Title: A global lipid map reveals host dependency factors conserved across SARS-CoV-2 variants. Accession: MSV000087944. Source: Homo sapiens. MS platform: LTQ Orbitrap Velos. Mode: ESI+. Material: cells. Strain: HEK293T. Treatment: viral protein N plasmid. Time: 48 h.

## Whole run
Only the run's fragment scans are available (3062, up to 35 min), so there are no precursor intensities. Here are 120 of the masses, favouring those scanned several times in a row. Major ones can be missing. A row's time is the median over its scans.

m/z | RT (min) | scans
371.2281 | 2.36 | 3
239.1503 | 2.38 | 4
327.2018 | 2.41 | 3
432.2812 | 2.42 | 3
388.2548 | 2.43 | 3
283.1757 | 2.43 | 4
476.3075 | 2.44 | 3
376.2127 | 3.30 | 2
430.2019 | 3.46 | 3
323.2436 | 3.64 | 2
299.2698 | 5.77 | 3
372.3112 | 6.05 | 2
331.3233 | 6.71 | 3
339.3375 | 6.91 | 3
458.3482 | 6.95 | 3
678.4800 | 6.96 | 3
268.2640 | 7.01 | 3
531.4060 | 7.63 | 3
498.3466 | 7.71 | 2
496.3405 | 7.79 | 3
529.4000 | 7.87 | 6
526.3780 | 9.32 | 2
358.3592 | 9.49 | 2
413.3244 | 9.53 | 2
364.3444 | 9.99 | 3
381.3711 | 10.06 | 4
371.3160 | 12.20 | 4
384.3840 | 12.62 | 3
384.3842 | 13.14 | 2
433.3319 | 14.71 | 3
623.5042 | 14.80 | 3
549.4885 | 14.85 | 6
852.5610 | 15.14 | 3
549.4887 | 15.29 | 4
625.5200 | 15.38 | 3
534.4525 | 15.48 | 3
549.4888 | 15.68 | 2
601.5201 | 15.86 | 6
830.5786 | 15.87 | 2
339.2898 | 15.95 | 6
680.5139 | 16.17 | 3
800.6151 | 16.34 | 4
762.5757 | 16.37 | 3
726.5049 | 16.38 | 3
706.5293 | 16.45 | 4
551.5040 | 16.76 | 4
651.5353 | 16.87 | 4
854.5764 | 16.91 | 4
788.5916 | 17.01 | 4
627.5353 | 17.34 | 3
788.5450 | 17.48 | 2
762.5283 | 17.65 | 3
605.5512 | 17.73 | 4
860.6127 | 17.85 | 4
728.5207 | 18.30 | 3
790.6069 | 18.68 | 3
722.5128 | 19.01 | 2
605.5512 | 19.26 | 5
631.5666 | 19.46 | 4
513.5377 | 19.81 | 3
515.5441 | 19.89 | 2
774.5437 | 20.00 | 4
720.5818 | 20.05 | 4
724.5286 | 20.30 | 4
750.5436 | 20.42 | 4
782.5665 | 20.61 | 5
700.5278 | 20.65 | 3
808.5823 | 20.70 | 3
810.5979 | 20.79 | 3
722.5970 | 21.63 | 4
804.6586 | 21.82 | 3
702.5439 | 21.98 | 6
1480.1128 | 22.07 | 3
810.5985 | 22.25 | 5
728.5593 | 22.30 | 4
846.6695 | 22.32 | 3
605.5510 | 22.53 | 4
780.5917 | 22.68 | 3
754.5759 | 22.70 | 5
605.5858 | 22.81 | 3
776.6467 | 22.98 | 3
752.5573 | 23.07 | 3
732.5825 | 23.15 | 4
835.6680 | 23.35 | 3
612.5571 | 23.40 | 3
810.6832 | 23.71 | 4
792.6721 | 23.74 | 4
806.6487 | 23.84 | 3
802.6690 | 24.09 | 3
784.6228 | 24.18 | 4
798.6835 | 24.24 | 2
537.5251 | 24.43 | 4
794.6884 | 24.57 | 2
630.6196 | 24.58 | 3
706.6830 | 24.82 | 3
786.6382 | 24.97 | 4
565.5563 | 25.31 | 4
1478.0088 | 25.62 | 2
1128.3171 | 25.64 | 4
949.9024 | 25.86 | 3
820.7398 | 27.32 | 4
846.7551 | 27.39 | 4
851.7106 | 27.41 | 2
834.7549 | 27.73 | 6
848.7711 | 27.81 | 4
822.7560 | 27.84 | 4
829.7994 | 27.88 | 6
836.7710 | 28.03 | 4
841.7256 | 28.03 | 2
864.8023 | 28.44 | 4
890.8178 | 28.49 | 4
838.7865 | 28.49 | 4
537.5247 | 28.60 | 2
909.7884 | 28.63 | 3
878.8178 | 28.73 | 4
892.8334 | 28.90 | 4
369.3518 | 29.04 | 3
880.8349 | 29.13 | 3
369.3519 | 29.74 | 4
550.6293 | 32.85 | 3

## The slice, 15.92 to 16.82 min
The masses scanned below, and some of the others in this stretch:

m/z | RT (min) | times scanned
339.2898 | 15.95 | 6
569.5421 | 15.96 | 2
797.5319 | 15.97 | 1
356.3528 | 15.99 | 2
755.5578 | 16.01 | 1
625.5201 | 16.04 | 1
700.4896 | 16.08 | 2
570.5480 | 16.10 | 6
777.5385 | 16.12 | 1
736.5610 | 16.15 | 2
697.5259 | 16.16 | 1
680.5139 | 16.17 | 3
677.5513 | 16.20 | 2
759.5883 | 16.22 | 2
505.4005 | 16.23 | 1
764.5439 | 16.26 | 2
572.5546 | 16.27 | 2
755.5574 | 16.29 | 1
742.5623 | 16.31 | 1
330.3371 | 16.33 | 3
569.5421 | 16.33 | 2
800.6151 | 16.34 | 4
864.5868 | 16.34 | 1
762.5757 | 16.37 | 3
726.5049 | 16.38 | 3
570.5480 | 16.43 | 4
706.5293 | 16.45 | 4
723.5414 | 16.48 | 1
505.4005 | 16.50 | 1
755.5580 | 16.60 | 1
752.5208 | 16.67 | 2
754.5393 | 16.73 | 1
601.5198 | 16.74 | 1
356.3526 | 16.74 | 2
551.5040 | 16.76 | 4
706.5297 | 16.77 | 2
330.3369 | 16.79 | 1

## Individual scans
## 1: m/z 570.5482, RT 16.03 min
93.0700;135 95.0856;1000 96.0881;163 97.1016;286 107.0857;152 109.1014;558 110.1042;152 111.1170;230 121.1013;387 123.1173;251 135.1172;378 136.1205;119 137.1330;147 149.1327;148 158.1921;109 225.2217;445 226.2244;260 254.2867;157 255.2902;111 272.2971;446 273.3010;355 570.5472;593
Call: Fragments with one fitting formula: 149.1327 C11H17+, 137.1330 C10H17+, 135.1172 C10H15+, 123.1173 C9H15+, 121.1013 C9H13+, 111.1170 C8H15+, 109.1014 C8H13+, 107.0857 C8H11+, 97.1016 C7H13+, 95.0856 C7H11+, 93.0700 C7H9+.

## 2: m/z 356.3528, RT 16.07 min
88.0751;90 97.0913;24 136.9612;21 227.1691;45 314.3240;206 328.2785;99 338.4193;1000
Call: The ion is C22H46NO2+. Much of the strong signal is not assigned to this ion.

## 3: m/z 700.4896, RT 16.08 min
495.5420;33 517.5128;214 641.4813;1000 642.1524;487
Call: Ion formula probably C36H72NNaO8P+. This scan alone may not settle the call.

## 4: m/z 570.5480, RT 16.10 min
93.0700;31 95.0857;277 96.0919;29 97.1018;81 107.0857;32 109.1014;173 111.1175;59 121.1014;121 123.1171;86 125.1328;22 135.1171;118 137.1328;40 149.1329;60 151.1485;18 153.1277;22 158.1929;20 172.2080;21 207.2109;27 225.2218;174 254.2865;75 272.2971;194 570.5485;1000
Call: Fragments with one fitting formula: 153.1277 C10H17O+, 151.1485 C11H19+, 149.1329 C11H17+, 137.1328 C10H17+, 135.1171 C10H15+, 125.1328 C9H17+, 123.1171 C9H15+, 121.1014 C9H13+, 111.1175 C8H15+, 109.1014 C8H13+, 107.0857 C8H11+, 97.1018 C7H13+, 95.0857 C7H11+, 93.0700 C7H9+.

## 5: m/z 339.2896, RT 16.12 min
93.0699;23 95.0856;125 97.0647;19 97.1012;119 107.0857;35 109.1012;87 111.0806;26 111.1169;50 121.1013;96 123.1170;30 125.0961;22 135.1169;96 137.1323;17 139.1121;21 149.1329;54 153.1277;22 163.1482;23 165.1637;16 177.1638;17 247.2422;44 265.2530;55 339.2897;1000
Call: Likely formula C21H40O4 ([M+H-H2O]+, ion C21H39O3+). (p = 0.84).
Peak assignments: 93.0699 C7H9+; 95.0856 C7H11+; 97.0647 C6H9O+; 97.1012 C7H13+; 107.0857 C8H11+; 109.1012 C8H13+; 111.0806 C7H11O+; 111.1169 C8H15+; 121.1013 C9H13+; 123.1170 C9H15+; 125.0961 C8H13O+; 135.1169 C10H15+; 137.1323 C10H17+; 139.1121 C9H15O+; 149.1329 C11H17+; 153.1277 C10H17O+; 163.1482 C12H19+; 165.1637 C12H21+; 177.1638 C13H21+; 247.2422 C18H31+; 265.2530 C18H33O+; 339.2897 C21H39O3+ (precursor)

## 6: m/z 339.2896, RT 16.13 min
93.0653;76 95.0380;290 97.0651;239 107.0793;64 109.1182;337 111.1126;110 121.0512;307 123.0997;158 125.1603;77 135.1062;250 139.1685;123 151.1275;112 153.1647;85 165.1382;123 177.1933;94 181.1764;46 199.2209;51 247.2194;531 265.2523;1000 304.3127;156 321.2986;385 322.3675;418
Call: Likely formula C21H38O3 ([M+H]+, ion C21H39O3+). Much of the strong signal is not assigned to this ion.

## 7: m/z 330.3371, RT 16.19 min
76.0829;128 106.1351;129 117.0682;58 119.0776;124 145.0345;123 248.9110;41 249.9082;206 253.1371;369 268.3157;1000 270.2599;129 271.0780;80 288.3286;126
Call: The ion is C20H44NO2+. Much of the strong signal is not assigned to this ion.

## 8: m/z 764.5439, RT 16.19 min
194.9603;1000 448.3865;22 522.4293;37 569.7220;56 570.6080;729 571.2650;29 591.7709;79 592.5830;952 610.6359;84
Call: Ion formula probably C40H79NO10P+. This scan alone may not settle the call. Much of the strong signal is not assigned to this ion.

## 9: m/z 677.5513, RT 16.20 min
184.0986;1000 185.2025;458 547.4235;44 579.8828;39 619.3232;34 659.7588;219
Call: Ion formula probably C45H73O4+. This scan alone may not settle the call. Much of the strong signal is not assigned to this ion.

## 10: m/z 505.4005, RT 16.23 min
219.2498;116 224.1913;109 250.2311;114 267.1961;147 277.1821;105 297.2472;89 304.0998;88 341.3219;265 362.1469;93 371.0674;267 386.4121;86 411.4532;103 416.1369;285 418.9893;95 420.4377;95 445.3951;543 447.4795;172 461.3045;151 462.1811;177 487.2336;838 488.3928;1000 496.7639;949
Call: Ion formula probably C30H53N2O4+. This scan alone may not settle the call. Much of the strong signal is not assigned to this ion.

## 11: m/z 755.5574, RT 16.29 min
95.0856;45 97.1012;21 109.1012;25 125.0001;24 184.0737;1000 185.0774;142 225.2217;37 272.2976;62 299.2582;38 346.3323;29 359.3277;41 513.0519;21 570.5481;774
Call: Formula candidates: C45H75N2O7+, score 0.16.

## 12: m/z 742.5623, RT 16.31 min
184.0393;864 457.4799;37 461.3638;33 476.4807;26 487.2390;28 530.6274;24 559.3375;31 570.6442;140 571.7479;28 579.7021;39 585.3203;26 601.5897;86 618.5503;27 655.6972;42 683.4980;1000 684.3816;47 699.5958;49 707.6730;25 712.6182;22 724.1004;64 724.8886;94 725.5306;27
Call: Ion formula probably C45H76NO7+. Much of the strong signal is not assigned to this ion.

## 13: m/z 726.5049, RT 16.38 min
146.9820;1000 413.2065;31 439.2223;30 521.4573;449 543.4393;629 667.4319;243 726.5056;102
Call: Likely formula C38H74NO8P ([M+Na]+, ion C38H74NNaO8P+). (p = 0.87). Class: Glycerophospholipids.
Peak assignments: 146.9820 C2H5NaO4P+; 521.4573 C33H61O4+; 543.4393 C33H60NaO4+; 667.4319 C35H65NaO8P+; 726.5056 C38H74NNaO8P+ (precursor)

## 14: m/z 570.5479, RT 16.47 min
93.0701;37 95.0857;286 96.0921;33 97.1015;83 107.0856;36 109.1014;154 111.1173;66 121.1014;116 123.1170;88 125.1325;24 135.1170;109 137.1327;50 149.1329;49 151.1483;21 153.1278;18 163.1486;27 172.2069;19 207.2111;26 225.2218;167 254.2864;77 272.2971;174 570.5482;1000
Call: Ion formula probably C35H72NO4+. This scan alone may not settle the call. (p = 0.62).
Peak assignments: 93.0701 C7H9+; 95.0857 C7H11+; 97.1015 C7H13+; 107.0856 C8H11+; 109.1014 C8H13+; 111.1173 C8H15+; 121.1014 C9H13+; 123.1170 C9H15+; 125.1325 C9H17+; 135.1170 C10H15+; 137.1327 C10H17+; 149.1329 C11H17+; 151.1483 C11H19+; 153.1278 C10H17O+; 163.1486 C12H19+; 172.2069 C11H26N+; 207.2111 C15H27+; 225.2218 C15H29O+; 570.5482 C35H72NO4+ (precursor)

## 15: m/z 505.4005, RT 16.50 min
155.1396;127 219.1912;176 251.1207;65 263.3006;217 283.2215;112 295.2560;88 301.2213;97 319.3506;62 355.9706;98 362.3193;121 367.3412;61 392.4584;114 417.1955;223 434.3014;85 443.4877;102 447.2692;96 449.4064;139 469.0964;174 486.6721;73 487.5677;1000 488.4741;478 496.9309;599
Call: Ion formula probably C30H53N2O4+. This scan alone may not settle the call. Much of the strong signal is not assigned to this ion.

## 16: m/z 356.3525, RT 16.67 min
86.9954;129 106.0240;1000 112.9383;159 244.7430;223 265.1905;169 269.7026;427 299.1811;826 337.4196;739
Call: The ion is C22H46NO2+. Much of the strong signal is not assigned to this ion.

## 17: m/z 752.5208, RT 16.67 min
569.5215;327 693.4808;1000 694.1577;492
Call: The ion is C40H76NNaO8P+. This scan alone may not settle the call.

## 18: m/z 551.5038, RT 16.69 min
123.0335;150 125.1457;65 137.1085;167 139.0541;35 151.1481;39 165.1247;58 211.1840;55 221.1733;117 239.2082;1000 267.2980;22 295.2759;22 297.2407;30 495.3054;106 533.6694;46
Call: Ion formula probably C35H67O4+. This scan alone may not settle the call. Much of the strong signal is not assigned to this ion.

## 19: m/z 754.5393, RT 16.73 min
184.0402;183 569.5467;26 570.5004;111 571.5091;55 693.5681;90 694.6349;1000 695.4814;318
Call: Ion formula probably C42H77NO8P+. Much of the strong signal is not assigned to this ion.

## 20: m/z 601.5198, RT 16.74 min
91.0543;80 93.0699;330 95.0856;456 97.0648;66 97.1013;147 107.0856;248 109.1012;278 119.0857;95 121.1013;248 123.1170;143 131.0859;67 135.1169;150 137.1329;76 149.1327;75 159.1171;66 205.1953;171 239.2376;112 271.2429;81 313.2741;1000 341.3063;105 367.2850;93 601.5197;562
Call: Ion formula probably C39H69O4+.
Peak assignments: 91.0543 C7H7+; 93.0699 C7H9+; 95.0856 C7H11+; 97.0648 C6H9O+; 97.1013 C7H13+; 107.0856 C8H11+; 109.1012 C8H13+; 119.0857 C9H11+; 121.1013 C9H13+; 123.1170 C9H15+; 131.0859 C10H11+; 135.1169 C10H15+; 137.1329 C10H17+; 149.1327 C11H17+; 159.1171 C12H15+; 205.1953 C15H25+; 239.2376 C16H31O+; 271.2429 C20H31+; 313.2741 C19H37O3+; 341.3063 C21H41O3+; 367.2850 C22H39O4+; 601.5197 C39H69O4+ (precursor)

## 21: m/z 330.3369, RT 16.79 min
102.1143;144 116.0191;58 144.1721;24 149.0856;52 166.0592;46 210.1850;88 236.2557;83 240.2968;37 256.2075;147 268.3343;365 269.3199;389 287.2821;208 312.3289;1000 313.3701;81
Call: Ion formula probably C20H44NO2+.

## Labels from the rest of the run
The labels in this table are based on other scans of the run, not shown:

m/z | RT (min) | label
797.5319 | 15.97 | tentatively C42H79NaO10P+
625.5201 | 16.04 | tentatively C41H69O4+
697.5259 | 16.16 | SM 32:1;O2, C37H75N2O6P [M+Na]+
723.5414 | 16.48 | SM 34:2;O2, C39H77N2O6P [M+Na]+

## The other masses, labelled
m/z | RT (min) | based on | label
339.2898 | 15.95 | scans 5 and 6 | probably C21H40O4 [M+H-H2O]+
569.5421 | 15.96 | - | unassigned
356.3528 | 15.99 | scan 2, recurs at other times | probably C22H46NO2+ (the spectrum may be mixed) (perhaps background, or a peak's tail)
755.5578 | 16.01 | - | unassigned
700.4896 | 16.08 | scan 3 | tentatively C36H72NNaO8P+
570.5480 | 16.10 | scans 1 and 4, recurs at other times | unassigned (perhaps background, or a peak's tail)
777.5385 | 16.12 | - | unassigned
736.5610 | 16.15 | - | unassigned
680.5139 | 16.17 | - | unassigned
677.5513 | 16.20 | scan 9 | tentatively C45H73O4+ (the spectrum may be mixed)
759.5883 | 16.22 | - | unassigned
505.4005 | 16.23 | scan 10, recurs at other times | tentatively C30H53N2O4+ (the spectrum may be mixed) (perhaps background, or a peak's tail)
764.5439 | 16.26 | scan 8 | tentatively C40H79NO10P+ (the spectrum may be mixed)
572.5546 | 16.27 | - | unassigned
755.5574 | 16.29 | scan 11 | unassigned
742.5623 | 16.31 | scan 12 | tentatively C45H76NO7+ (the spectrum may be mixed)
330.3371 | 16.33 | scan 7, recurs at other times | probably C20H44NO2+ (the spectrum may be mixed) (perhaps background, or a peak's tail)
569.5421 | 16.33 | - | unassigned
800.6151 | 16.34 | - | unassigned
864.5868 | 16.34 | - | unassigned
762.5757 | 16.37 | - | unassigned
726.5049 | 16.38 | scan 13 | probably C38H74NO8P [M+Na]+
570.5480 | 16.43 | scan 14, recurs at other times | tentatively C35H72NO4+ (perhaps background, or a peak's tail)
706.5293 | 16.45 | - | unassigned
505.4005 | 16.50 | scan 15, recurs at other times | tentatively C30H53N2O4+ (the spectrum may be mixed) (perhaps background, or a peak's tail)
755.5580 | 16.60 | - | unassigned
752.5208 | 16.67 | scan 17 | probably C40H76NNaO8P+
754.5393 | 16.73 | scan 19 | tentatively C42H77NO8P+ (the spectrum may be mixed)
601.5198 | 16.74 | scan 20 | tentatively C39H69O4+
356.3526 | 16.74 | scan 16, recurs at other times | probably C22H46NO2+ (the spectrum may be mixed) (perhaps background, or a peak's tail)
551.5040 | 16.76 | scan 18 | tentatively C35H67O4+ (the spectrum may be mixed)
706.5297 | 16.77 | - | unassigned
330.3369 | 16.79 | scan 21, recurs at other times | tentatively C20H44NO2+ (perhaps background, or a peak's tail)